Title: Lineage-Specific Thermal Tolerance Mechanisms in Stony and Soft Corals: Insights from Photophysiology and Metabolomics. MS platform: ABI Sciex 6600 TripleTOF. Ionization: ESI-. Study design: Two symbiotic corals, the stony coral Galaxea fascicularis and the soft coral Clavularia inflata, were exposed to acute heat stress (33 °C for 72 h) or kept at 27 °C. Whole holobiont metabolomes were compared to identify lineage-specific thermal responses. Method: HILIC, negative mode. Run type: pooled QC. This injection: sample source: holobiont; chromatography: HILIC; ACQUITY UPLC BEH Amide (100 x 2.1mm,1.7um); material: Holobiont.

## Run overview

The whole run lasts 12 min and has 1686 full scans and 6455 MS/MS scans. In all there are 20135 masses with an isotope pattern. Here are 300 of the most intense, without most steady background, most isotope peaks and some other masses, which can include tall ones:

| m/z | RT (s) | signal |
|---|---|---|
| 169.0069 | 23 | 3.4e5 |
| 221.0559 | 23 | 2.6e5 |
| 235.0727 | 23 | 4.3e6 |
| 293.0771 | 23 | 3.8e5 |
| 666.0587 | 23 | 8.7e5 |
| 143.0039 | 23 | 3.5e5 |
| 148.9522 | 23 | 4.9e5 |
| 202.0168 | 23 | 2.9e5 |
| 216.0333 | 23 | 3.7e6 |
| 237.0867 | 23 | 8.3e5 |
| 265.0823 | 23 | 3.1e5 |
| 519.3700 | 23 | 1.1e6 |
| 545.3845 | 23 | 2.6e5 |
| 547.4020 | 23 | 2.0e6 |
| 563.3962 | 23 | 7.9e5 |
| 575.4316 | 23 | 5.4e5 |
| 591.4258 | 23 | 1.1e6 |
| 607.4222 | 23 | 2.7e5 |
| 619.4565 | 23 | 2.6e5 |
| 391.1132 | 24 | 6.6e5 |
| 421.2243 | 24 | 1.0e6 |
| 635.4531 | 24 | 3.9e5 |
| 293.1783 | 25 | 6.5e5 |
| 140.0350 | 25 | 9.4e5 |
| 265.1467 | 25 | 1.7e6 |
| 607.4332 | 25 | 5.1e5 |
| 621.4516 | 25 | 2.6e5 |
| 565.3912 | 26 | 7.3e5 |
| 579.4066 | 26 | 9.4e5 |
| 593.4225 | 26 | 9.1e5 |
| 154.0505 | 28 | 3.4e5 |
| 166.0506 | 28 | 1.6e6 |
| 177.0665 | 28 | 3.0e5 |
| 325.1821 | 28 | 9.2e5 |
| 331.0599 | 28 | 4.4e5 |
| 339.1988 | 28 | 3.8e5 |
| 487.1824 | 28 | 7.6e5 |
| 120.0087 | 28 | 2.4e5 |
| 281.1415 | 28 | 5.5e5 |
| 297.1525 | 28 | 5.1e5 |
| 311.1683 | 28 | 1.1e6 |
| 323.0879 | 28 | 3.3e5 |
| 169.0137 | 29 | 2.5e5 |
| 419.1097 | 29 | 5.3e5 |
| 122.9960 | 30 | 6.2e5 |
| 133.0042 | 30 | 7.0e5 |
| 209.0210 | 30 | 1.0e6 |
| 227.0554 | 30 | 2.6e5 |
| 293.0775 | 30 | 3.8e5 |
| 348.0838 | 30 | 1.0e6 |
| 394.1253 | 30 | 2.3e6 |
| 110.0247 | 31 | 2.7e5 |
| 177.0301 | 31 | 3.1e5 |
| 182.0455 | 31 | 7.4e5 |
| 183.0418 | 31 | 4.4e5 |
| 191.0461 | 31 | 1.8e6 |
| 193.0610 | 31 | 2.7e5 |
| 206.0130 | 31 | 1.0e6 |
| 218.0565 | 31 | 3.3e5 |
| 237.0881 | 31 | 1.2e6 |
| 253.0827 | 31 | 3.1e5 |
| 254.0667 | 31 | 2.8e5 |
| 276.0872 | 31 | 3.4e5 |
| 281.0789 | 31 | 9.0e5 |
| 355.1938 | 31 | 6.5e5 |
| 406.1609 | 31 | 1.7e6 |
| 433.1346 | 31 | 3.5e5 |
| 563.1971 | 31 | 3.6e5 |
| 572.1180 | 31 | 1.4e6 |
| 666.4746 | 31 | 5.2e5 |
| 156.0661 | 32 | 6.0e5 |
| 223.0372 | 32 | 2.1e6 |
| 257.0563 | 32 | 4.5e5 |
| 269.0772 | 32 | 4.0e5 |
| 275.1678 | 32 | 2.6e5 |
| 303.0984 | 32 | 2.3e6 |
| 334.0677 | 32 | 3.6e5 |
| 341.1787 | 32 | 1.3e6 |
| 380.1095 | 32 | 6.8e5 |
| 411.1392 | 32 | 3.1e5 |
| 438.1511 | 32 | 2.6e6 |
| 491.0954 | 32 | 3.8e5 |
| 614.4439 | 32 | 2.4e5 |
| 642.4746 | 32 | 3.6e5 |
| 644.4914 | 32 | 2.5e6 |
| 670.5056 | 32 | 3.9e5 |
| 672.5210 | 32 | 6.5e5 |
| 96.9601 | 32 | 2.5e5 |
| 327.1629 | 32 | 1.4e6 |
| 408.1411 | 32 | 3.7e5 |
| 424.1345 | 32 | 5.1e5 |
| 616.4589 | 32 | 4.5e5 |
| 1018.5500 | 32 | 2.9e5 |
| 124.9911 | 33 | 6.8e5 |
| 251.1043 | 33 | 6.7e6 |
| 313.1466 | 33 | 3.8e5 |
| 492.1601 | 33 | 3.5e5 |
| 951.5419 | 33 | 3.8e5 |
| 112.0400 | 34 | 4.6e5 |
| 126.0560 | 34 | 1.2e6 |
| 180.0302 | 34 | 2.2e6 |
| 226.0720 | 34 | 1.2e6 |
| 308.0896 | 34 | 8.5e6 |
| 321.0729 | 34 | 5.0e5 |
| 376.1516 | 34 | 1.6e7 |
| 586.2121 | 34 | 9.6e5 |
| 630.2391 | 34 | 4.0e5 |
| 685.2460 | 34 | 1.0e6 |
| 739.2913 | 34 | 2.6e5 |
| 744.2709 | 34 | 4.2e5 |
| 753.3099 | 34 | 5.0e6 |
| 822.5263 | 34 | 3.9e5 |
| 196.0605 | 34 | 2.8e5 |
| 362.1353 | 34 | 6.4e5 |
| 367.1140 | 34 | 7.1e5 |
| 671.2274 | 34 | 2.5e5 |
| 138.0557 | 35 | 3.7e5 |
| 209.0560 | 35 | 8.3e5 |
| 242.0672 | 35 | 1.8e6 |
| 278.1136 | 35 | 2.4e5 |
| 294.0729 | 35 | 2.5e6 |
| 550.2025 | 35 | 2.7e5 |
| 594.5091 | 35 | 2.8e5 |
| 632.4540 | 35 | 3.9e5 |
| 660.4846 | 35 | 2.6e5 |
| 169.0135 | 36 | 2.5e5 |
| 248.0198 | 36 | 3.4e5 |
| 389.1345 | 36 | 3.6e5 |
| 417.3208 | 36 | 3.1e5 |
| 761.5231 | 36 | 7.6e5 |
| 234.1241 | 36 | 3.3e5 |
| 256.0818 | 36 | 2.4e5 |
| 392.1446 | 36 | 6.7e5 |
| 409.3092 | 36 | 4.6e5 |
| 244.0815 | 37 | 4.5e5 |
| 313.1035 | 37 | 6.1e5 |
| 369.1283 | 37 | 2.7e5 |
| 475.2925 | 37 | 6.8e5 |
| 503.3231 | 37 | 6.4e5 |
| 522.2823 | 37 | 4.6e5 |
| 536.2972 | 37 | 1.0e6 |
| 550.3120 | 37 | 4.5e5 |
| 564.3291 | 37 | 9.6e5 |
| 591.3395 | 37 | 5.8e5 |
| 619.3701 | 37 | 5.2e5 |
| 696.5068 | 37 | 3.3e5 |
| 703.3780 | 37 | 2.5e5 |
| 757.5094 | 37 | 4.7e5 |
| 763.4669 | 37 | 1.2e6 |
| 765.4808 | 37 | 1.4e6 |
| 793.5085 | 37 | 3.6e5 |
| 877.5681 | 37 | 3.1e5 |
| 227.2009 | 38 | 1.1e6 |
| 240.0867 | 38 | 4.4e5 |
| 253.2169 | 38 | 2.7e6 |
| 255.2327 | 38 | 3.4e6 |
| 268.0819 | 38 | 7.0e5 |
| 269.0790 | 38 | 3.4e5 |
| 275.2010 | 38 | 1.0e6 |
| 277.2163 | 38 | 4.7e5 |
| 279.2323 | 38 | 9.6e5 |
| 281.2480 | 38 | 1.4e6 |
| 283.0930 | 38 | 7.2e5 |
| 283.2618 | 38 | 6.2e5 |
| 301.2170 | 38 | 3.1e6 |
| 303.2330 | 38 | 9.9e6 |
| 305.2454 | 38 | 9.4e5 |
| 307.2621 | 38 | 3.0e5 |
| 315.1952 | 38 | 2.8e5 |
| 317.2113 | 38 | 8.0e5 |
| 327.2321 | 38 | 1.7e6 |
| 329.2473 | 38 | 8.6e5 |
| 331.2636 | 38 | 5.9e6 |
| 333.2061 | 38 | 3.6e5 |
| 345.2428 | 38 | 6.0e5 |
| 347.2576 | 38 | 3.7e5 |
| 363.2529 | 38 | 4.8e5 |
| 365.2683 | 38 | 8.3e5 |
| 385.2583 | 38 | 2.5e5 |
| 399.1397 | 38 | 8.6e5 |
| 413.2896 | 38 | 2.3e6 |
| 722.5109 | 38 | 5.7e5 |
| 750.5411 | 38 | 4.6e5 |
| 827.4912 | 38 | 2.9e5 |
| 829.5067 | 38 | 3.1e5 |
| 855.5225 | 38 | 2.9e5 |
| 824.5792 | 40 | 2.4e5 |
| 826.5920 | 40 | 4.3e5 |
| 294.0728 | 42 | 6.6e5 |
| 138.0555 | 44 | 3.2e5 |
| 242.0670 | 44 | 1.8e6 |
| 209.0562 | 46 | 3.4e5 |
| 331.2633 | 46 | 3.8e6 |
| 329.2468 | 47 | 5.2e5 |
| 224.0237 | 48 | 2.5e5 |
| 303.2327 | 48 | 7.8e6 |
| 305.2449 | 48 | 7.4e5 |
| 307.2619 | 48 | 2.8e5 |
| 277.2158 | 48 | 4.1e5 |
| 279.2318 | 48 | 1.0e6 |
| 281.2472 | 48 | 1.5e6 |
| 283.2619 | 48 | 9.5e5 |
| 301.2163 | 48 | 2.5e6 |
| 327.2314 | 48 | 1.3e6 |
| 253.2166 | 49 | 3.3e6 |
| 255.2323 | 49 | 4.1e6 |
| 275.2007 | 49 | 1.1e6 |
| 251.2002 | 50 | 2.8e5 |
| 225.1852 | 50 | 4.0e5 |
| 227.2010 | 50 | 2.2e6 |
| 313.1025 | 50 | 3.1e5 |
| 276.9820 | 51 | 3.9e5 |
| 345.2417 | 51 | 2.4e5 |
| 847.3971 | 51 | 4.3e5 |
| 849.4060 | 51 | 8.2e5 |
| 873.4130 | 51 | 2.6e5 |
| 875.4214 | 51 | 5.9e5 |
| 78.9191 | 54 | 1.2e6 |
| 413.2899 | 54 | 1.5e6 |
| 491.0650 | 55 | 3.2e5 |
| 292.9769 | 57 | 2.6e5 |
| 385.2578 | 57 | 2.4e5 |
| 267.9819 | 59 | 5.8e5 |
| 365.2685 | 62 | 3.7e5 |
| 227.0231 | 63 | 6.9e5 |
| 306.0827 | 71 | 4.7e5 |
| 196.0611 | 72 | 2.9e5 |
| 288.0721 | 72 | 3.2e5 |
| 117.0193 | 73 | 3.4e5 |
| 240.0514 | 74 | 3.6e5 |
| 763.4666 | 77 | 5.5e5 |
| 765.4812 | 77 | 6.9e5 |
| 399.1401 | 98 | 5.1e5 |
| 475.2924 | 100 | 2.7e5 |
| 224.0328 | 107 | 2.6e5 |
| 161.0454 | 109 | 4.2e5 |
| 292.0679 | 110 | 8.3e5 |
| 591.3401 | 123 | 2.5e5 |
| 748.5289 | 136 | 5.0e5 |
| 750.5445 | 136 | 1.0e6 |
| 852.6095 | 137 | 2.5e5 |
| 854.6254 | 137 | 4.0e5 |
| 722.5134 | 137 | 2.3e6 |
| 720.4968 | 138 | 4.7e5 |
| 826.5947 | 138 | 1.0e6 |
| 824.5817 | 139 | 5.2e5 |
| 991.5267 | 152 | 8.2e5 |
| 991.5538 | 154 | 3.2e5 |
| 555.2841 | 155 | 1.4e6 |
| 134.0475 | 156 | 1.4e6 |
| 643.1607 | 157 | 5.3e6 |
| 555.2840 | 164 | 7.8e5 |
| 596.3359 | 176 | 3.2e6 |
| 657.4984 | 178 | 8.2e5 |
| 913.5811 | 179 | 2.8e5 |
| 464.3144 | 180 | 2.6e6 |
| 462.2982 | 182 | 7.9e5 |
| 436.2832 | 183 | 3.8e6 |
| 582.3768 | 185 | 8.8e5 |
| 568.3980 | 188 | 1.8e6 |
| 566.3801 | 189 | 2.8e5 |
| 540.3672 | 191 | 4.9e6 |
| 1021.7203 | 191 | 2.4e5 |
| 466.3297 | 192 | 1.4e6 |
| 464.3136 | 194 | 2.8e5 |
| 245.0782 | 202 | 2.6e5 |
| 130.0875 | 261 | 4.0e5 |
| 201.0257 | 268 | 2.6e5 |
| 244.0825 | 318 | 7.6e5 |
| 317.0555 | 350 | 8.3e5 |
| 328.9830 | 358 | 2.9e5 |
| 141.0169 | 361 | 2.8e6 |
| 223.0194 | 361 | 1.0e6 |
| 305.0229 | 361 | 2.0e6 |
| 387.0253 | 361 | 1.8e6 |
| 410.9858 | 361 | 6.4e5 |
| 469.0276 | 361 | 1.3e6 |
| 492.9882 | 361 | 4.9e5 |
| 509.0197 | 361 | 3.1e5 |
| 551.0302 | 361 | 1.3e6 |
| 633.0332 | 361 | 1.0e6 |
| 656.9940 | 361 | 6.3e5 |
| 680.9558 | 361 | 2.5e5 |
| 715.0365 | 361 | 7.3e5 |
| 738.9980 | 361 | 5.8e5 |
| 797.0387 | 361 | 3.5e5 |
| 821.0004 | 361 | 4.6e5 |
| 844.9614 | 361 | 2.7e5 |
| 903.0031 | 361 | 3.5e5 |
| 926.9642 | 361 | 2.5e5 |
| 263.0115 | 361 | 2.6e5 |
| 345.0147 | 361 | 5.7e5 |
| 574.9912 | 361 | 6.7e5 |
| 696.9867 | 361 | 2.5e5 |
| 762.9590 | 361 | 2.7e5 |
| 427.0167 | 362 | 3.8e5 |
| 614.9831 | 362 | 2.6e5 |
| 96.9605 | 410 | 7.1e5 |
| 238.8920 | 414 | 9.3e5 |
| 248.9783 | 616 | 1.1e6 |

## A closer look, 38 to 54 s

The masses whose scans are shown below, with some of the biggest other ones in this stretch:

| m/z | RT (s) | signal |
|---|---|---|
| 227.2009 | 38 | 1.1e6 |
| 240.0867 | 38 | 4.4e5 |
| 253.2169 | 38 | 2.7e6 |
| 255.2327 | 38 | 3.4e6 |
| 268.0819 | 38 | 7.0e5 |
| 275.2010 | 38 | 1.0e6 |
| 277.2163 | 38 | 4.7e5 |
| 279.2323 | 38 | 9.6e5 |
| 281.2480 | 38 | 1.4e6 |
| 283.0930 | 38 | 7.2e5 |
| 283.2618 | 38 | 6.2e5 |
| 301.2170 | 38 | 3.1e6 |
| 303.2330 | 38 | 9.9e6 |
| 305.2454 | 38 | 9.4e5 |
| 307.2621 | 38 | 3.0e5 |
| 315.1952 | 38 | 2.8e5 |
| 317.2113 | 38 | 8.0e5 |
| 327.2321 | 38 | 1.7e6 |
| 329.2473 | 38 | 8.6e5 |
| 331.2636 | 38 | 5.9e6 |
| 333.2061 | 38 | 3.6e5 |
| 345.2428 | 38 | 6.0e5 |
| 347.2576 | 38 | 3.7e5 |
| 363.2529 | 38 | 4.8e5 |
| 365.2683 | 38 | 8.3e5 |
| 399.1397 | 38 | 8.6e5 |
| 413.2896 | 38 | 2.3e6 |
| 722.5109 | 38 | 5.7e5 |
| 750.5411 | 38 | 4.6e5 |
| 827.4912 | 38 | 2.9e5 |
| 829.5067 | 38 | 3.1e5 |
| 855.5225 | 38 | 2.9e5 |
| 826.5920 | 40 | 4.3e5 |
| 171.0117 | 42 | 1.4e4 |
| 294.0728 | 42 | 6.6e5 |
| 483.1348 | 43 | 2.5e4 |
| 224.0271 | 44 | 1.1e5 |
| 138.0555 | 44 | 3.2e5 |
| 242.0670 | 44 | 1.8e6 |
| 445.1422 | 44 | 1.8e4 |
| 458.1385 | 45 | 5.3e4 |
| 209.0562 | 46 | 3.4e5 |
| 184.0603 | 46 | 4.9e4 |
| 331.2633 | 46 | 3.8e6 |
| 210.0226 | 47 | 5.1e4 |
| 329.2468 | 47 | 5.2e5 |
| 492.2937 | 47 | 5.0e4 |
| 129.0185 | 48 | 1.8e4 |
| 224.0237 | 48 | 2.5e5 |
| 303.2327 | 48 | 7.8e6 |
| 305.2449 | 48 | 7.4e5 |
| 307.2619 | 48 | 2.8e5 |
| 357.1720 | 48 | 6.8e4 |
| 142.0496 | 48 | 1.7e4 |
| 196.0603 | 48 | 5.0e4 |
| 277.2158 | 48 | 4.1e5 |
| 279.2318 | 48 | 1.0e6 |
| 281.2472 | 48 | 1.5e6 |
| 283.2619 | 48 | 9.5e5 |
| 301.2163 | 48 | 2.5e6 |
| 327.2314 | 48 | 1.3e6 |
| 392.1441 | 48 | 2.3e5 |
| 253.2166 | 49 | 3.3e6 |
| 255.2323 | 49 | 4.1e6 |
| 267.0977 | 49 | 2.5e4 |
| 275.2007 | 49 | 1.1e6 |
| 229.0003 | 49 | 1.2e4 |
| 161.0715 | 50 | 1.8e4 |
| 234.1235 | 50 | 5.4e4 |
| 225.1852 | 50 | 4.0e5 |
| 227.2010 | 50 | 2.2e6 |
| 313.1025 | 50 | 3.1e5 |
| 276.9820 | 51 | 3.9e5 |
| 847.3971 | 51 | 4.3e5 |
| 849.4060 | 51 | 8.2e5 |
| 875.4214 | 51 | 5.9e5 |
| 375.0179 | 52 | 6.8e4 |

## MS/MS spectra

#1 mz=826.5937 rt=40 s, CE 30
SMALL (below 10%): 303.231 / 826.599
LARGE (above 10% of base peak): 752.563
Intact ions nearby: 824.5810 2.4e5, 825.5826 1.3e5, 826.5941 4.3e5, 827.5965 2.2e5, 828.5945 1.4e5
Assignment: Likely formula C44H82NO7P ([M+CH3COO]-, ion C46H85NO9P-). (p = 0.92).
Fragment ions:
- 826.599 C46H85NO9P- precursor
- 303.231 C20H31O2-

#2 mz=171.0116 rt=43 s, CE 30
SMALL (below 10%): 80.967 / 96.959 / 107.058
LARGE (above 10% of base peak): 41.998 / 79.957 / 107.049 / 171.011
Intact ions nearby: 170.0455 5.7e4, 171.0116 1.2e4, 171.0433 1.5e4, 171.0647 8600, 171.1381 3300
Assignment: Likely formula C7H8O3S ([M-H]-, ion C7H7O3S-). (p = 0.96).
Fragment ions:
- 171.011 C7H7O3S- precursor
- 107.049 C7H7O- (loss of O2S)
Structure candidates for C7H8O3S [M-H]-, most likely first:
- 0.21 p-Toluenesulfonic acid, Cc1ccc(S(=O)(=O)O)cc1
- 0.05 2-Methylbenzenesulfonic acid, Cc1ccccc1S(=O)(=O)O
- 0.74 something else

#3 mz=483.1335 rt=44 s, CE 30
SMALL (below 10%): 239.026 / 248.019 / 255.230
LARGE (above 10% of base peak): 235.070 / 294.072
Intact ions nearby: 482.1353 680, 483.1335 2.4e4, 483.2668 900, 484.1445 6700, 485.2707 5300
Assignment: Candidate ion formulas, none certain: C23H23N4O6S-, score 0.09. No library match.

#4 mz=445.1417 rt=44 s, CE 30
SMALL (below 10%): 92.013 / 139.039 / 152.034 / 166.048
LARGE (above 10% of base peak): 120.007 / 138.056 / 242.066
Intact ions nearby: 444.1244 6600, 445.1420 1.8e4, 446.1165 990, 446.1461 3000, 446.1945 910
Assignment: Precursor loses C8H13NO5 to 242.066. Candidate ion formulas, none certain: C22H25N2O6S-, score 0.11. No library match.

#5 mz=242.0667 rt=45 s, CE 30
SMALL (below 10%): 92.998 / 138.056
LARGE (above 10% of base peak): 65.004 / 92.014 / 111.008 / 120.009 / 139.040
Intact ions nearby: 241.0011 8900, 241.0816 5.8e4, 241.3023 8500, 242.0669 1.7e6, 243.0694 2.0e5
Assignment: Tentative composition C10H12NO6-. (p = 0.72).
Fragment ions:
- 139.040 C7H7O3-
- 138.056 C7H8NO2-
- 111.008 C5H3O3-
- 65.004 C4HO-

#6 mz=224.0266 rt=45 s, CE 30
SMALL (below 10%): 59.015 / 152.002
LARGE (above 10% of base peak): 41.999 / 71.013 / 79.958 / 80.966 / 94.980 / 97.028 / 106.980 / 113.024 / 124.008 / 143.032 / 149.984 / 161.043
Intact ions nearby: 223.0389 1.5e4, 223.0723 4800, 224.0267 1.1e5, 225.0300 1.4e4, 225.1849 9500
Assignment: Fragments with one fitting formula: 71.013 C3H3O2-, 59.015 C2H3O2-. No formula scored well. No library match.

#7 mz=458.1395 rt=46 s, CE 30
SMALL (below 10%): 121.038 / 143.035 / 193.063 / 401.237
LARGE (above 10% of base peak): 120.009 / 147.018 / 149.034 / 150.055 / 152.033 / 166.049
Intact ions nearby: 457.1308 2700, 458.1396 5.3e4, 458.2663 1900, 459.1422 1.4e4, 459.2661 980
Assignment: Candidate ion formulas, none certain: C18H24N3O11-, score 0.39. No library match.

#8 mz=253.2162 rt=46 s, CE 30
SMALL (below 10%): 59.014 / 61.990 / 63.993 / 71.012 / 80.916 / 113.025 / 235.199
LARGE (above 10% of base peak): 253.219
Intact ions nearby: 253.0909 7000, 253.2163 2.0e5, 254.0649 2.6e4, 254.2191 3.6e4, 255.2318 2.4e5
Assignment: Tentative composition C16H29O2-. A better scan would help confirm this.

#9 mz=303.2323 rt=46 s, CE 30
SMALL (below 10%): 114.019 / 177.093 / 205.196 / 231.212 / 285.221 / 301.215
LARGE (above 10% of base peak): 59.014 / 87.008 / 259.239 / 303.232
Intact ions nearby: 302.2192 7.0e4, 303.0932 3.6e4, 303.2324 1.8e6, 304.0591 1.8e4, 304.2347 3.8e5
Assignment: Ion formula C20H31O2-; adduct and structure open.

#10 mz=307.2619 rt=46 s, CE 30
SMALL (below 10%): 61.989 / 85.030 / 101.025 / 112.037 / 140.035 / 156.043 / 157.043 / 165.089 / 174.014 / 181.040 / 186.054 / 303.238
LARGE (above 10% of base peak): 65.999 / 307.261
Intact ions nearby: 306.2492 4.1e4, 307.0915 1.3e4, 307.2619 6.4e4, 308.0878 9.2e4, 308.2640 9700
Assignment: Fragments with one fitting formula: 101.025 C4H5O3-, 85.030 C4H5O2-. No formula scored well. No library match.

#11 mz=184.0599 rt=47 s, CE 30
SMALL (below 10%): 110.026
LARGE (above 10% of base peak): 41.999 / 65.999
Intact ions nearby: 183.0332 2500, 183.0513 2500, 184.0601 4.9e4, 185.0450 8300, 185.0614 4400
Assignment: Tentative composition C8H10NO4-. This ion alone may not settle the call. (p = 0.88).
Fragment ions:
- 110.026 C5H4NO2- (loss of C3H6O2)
- 65.999 C3NO-
- 41.999 CNO-

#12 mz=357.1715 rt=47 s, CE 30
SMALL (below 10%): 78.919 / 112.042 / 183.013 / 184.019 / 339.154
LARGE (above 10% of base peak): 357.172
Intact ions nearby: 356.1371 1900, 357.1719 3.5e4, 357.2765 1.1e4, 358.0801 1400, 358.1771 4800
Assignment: Tentative composition C21H25O5-. A better scan would help confirm this.

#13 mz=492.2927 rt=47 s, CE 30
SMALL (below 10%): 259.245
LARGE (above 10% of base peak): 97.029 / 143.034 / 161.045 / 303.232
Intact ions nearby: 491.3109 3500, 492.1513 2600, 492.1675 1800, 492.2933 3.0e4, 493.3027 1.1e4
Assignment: Candidate ion formulas, none certain: C27H42NO7-, score 0.27. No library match.

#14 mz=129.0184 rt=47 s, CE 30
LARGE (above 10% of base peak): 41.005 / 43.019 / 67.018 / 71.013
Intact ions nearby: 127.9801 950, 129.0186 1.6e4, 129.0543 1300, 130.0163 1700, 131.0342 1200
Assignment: Ion formula C5H5O4-; adduct and structure open. (p = 0.99).
Fragment ions:
- 71.013 C3H3O2- (loss of C2H2O2)
- 67.018 C4H3O- (loss of CH2O3)
- 43.019 C2H3O- (loss of C3H2O3)
- 41.005 C2HO- (loss of C3H4O3)

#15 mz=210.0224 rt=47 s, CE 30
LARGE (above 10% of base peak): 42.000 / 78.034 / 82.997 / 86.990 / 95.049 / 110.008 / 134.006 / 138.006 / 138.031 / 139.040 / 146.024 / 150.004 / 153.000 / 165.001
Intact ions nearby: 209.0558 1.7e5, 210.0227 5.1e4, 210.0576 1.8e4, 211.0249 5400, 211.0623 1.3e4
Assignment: Tentative composition C9H8NO3S-. A better scan would help confirm this. (p = 0.75).
Fragment ions:
- 165.001 C8H5O2S- (loss of CH3NO)
- 139.040 C7H7O3- (loss of C2HNS)
- 134.006 C7H4NS- (loss of C2H4O3)
- 110.008 C5H4NS-
- 86.990 C3H3OS-
- 82.997 C4H3S-
- 78.034 C5H4N-
- 42.000 CNO-

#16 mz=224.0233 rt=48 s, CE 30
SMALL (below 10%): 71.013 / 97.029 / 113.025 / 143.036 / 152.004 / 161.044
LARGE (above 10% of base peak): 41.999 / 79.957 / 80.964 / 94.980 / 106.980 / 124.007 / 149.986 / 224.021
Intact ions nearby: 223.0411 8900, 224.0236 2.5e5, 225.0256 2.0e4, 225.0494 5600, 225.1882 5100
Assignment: Ion formula C6H10NO6S-; adduct and structure open. (p = 0.95). Likely class: Carboxylic acids and derivatives.
Fragment ions:
- 224.021 C6H10NO6S- precursor
- 149.986 C3H4NO4S- (loss of C3H6O2)
- 143.036 C6H7O4- (loss of H3NO2S)
- 124.007 C2H6NO3S-
- 113.025 C5H5O3-
- 106.980 C2H3O3S-
- 97.029 C5H5O2-
- 94.980 CH3O3S-
- 80.964 HO3S-
- 71.013 C3H3O2-
- 41.999 CNO-

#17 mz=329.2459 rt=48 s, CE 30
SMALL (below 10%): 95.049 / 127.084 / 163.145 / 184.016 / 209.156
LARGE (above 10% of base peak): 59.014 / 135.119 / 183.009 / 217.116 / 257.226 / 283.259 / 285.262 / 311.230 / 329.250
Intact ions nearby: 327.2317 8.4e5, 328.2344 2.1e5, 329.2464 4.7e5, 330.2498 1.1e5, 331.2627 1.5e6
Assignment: Tentative composition C22H33O2-.

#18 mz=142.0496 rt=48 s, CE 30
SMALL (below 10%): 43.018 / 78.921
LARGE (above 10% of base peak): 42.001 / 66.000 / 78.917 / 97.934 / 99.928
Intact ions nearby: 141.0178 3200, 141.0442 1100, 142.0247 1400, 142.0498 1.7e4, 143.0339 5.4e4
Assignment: Candidate ion formulas, none certain: C6H8NO3-, score 0.49. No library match.

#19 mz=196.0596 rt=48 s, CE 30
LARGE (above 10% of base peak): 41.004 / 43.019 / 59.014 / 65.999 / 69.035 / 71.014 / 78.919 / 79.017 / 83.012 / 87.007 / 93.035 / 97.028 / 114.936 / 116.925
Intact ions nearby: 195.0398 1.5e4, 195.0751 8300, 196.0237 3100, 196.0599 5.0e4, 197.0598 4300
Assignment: Tentative composition C9H10NO4-. This ion alone may not settle the call. (p = 0.65).
Fragment ions:
- 97.028 C5H5O2- (loss of C4H5NO2)
- 93.035 C6H5O-
- 71.014 C3H3O2-
- 69.035 C4H5O-
- 65.999 C3NO-
- 59.014 C2H3O2-
- 43.019 C2H3O-
- 41.004 C2HO-

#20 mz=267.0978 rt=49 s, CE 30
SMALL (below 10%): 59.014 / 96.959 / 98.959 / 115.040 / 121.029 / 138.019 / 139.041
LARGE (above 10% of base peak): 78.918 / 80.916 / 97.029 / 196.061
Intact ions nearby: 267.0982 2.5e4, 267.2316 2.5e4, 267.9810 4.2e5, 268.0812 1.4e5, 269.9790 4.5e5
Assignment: Fragments with one fitting formula: 115.040 C5H7O3-, 59.014 C2H3O2-. No formula scored well. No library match. The spectrum may be mixed.

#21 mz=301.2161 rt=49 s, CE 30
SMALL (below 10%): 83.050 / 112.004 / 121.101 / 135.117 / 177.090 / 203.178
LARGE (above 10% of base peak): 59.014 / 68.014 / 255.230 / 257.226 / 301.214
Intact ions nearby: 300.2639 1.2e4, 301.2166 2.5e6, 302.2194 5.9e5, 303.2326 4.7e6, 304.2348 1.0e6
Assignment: Likely formula C20H30O2 ([M-H]-, ion C20H29O2-). A better scan would help confirm this. (p = 0.78).
Fragment ions:
- 301.214 C20H29O2- precursor
- 257.226 C19H29- (loss of CO2)
- 135.117 C10H15-
- 121.101 C9H13-
- 83.050 C5H7O-
- 59.014 C2H3O2-

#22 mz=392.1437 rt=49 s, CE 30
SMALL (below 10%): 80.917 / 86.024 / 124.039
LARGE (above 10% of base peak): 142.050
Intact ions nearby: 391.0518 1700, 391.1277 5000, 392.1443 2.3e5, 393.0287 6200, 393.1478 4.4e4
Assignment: Fragments with one fitting formula: 86.024 C3H4NO2-. Candidate ion formulas, none certain: C18H22N3O7-, score 0.17. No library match.

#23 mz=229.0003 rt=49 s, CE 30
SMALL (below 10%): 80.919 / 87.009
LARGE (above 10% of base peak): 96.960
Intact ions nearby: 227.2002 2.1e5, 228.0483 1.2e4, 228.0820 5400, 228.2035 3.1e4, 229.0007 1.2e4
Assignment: Likely formula C5H10O8S ([M-H]-, ion C5H9O8S-). (p = 0.98).
Fragment ions:
- 96.960 HO4S-
- 87.009 C3H3O3-
Structure candidates for C5H10O8S [M-H]-, most likely first:
- 0.29 O=S(=O)(O)OCC1OC(O)C(O)C1O
- 0.08 O=C(CO)C(O)C(O)COS(=O)(=O)O (in silico)
- 0.04 O=S(=O)(O)OC1OC(CO)C(O)C1O
- 0.59 something else

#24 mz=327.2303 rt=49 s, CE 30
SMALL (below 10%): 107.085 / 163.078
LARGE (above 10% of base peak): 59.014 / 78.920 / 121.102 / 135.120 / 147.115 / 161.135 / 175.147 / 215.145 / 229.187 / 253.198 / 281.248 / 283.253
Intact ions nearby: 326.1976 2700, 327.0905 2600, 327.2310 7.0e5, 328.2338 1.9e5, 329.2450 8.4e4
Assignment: A weak lead: FA 22:6, C22H32O2, [M-H]-. (p = 0.55).
Fragment ions:
- 253.198 C19H25- (loss of C3H6O2)
- 215.145 C15H19O-
- 121.102 C9H13-
- 59.014 C2H3O2-

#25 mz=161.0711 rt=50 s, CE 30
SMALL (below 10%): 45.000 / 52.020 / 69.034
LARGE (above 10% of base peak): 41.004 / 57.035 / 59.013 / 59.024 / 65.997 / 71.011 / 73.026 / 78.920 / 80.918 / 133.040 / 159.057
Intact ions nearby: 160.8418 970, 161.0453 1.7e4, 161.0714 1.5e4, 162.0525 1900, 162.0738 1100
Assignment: Precursor loses C2H4 to 133.040. Fragments with one fitting formula: 57.035 C3H5O-, 52.020 C3H2N-, 41.004 C2HO-. No formula scored well. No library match. The spectrum may be mixed.

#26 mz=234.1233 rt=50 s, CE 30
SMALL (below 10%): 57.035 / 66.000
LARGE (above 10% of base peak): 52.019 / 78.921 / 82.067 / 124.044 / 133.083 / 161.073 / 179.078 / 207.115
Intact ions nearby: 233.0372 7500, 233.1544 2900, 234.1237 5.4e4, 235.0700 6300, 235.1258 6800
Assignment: Fragments with one fitting formula: 82.067 C5H8N-, 52.019 C3H2N-. No formula scored well. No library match.

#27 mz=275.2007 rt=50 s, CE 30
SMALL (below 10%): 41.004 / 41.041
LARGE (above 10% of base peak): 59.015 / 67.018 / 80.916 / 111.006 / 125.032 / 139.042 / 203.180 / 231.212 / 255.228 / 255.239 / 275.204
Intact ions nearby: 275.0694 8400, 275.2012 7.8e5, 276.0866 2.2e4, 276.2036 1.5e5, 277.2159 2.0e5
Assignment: Tentative composition C18H27O2-. Some main peaks are unassigned, so the spectrum may be mixed.

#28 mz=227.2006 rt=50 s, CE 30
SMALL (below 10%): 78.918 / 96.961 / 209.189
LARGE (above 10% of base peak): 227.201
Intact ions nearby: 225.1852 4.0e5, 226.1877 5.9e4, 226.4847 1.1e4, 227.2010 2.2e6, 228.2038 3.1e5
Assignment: Ion formula C14H27O2-; adduct and structure open. (p = 0.97). Likely class: Fatty Acyls.
Fragment ions:
- 227.201 C14H27O2- precursor
- 209.189 C14H25O- (loss of H2O)

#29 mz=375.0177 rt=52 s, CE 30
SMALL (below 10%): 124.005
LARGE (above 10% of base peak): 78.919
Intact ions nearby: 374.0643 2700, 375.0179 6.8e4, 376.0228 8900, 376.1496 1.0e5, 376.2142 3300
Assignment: Candidate ion formulas, none certain: C13H16BrN2O6-, score 0.29. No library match.

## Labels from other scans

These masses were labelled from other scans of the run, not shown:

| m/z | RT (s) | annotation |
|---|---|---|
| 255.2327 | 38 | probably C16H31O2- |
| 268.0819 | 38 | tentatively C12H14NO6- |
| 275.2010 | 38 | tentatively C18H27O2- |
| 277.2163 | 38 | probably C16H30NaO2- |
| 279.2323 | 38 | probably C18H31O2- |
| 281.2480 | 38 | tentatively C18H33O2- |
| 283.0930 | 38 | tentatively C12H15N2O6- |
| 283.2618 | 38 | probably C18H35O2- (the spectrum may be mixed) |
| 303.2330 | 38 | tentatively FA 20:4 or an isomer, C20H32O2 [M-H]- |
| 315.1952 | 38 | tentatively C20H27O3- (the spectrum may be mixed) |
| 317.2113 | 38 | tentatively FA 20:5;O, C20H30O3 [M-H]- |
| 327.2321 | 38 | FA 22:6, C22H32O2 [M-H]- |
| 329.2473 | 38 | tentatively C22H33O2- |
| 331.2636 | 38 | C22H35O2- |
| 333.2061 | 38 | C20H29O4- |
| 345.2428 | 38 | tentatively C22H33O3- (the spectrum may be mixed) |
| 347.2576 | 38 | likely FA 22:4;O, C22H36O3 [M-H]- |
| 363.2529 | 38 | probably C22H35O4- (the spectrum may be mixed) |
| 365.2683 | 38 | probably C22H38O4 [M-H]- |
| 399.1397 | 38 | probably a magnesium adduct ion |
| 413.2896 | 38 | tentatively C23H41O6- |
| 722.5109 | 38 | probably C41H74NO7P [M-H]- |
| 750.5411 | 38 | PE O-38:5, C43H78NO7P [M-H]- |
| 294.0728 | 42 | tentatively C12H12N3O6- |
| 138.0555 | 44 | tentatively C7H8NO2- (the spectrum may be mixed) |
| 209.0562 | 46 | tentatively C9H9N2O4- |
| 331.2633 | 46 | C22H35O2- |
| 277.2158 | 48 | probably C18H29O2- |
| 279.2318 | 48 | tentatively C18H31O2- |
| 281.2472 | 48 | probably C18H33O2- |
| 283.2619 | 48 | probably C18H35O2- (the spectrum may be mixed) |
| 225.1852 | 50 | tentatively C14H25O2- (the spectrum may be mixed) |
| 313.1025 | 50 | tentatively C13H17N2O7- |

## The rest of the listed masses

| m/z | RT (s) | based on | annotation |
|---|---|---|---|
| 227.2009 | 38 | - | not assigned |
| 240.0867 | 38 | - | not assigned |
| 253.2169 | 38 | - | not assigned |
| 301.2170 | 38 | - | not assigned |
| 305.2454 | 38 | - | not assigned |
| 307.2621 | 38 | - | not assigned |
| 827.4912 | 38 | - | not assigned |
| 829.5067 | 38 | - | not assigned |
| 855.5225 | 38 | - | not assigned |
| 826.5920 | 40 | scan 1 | probably C44H82NO7P [M+CH3COO]- |
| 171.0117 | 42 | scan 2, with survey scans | probably an isotope peak of 169.0135, and not the ion that its scan alone suggests |
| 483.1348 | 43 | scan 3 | not assigned |
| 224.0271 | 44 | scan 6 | not assigned |
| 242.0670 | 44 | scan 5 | tentatively C10H12NO6- |
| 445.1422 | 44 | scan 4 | not assigned |
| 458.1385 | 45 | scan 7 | not assigned |
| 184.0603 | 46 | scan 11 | tentatively C8H10NO4- |
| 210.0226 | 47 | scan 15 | tentatively C9H8NO3S- |
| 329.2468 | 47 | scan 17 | tentatively C22H33O2- |
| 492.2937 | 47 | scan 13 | not assigned |
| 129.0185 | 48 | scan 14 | C5H5O4- |
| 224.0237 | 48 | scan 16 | C6H10NO6S- |
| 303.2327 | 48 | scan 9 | probably C20H31O2- |
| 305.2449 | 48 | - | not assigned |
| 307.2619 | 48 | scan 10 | not assigned |
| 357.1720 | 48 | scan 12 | tentatively C21H25O5- |
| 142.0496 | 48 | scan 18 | not assigned |
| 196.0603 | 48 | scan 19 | tentatively C9H10NO4- |
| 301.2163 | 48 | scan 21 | probably C20H30O2 [M-H]- |
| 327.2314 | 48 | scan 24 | tentatively FA 22:6, C22H32O2 [M-H]- |
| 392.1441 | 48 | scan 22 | not assigned |
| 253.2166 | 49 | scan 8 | tentatively C16H29O2- |
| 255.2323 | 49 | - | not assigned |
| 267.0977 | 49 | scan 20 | not assigned |
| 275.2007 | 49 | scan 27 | tentatively C18H27O2- (the spectrum may be mixed) |
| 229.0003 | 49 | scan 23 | probably C5H10O8S [M-H]- |
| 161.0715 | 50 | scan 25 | not assigned |
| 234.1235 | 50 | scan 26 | not assigned |
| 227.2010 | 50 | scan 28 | C14H27O2- |
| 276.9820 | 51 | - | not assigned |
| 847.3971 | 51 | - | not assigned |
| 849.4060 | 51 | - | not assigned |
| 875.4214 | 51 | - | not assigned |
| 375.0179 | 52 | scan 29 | not assigned |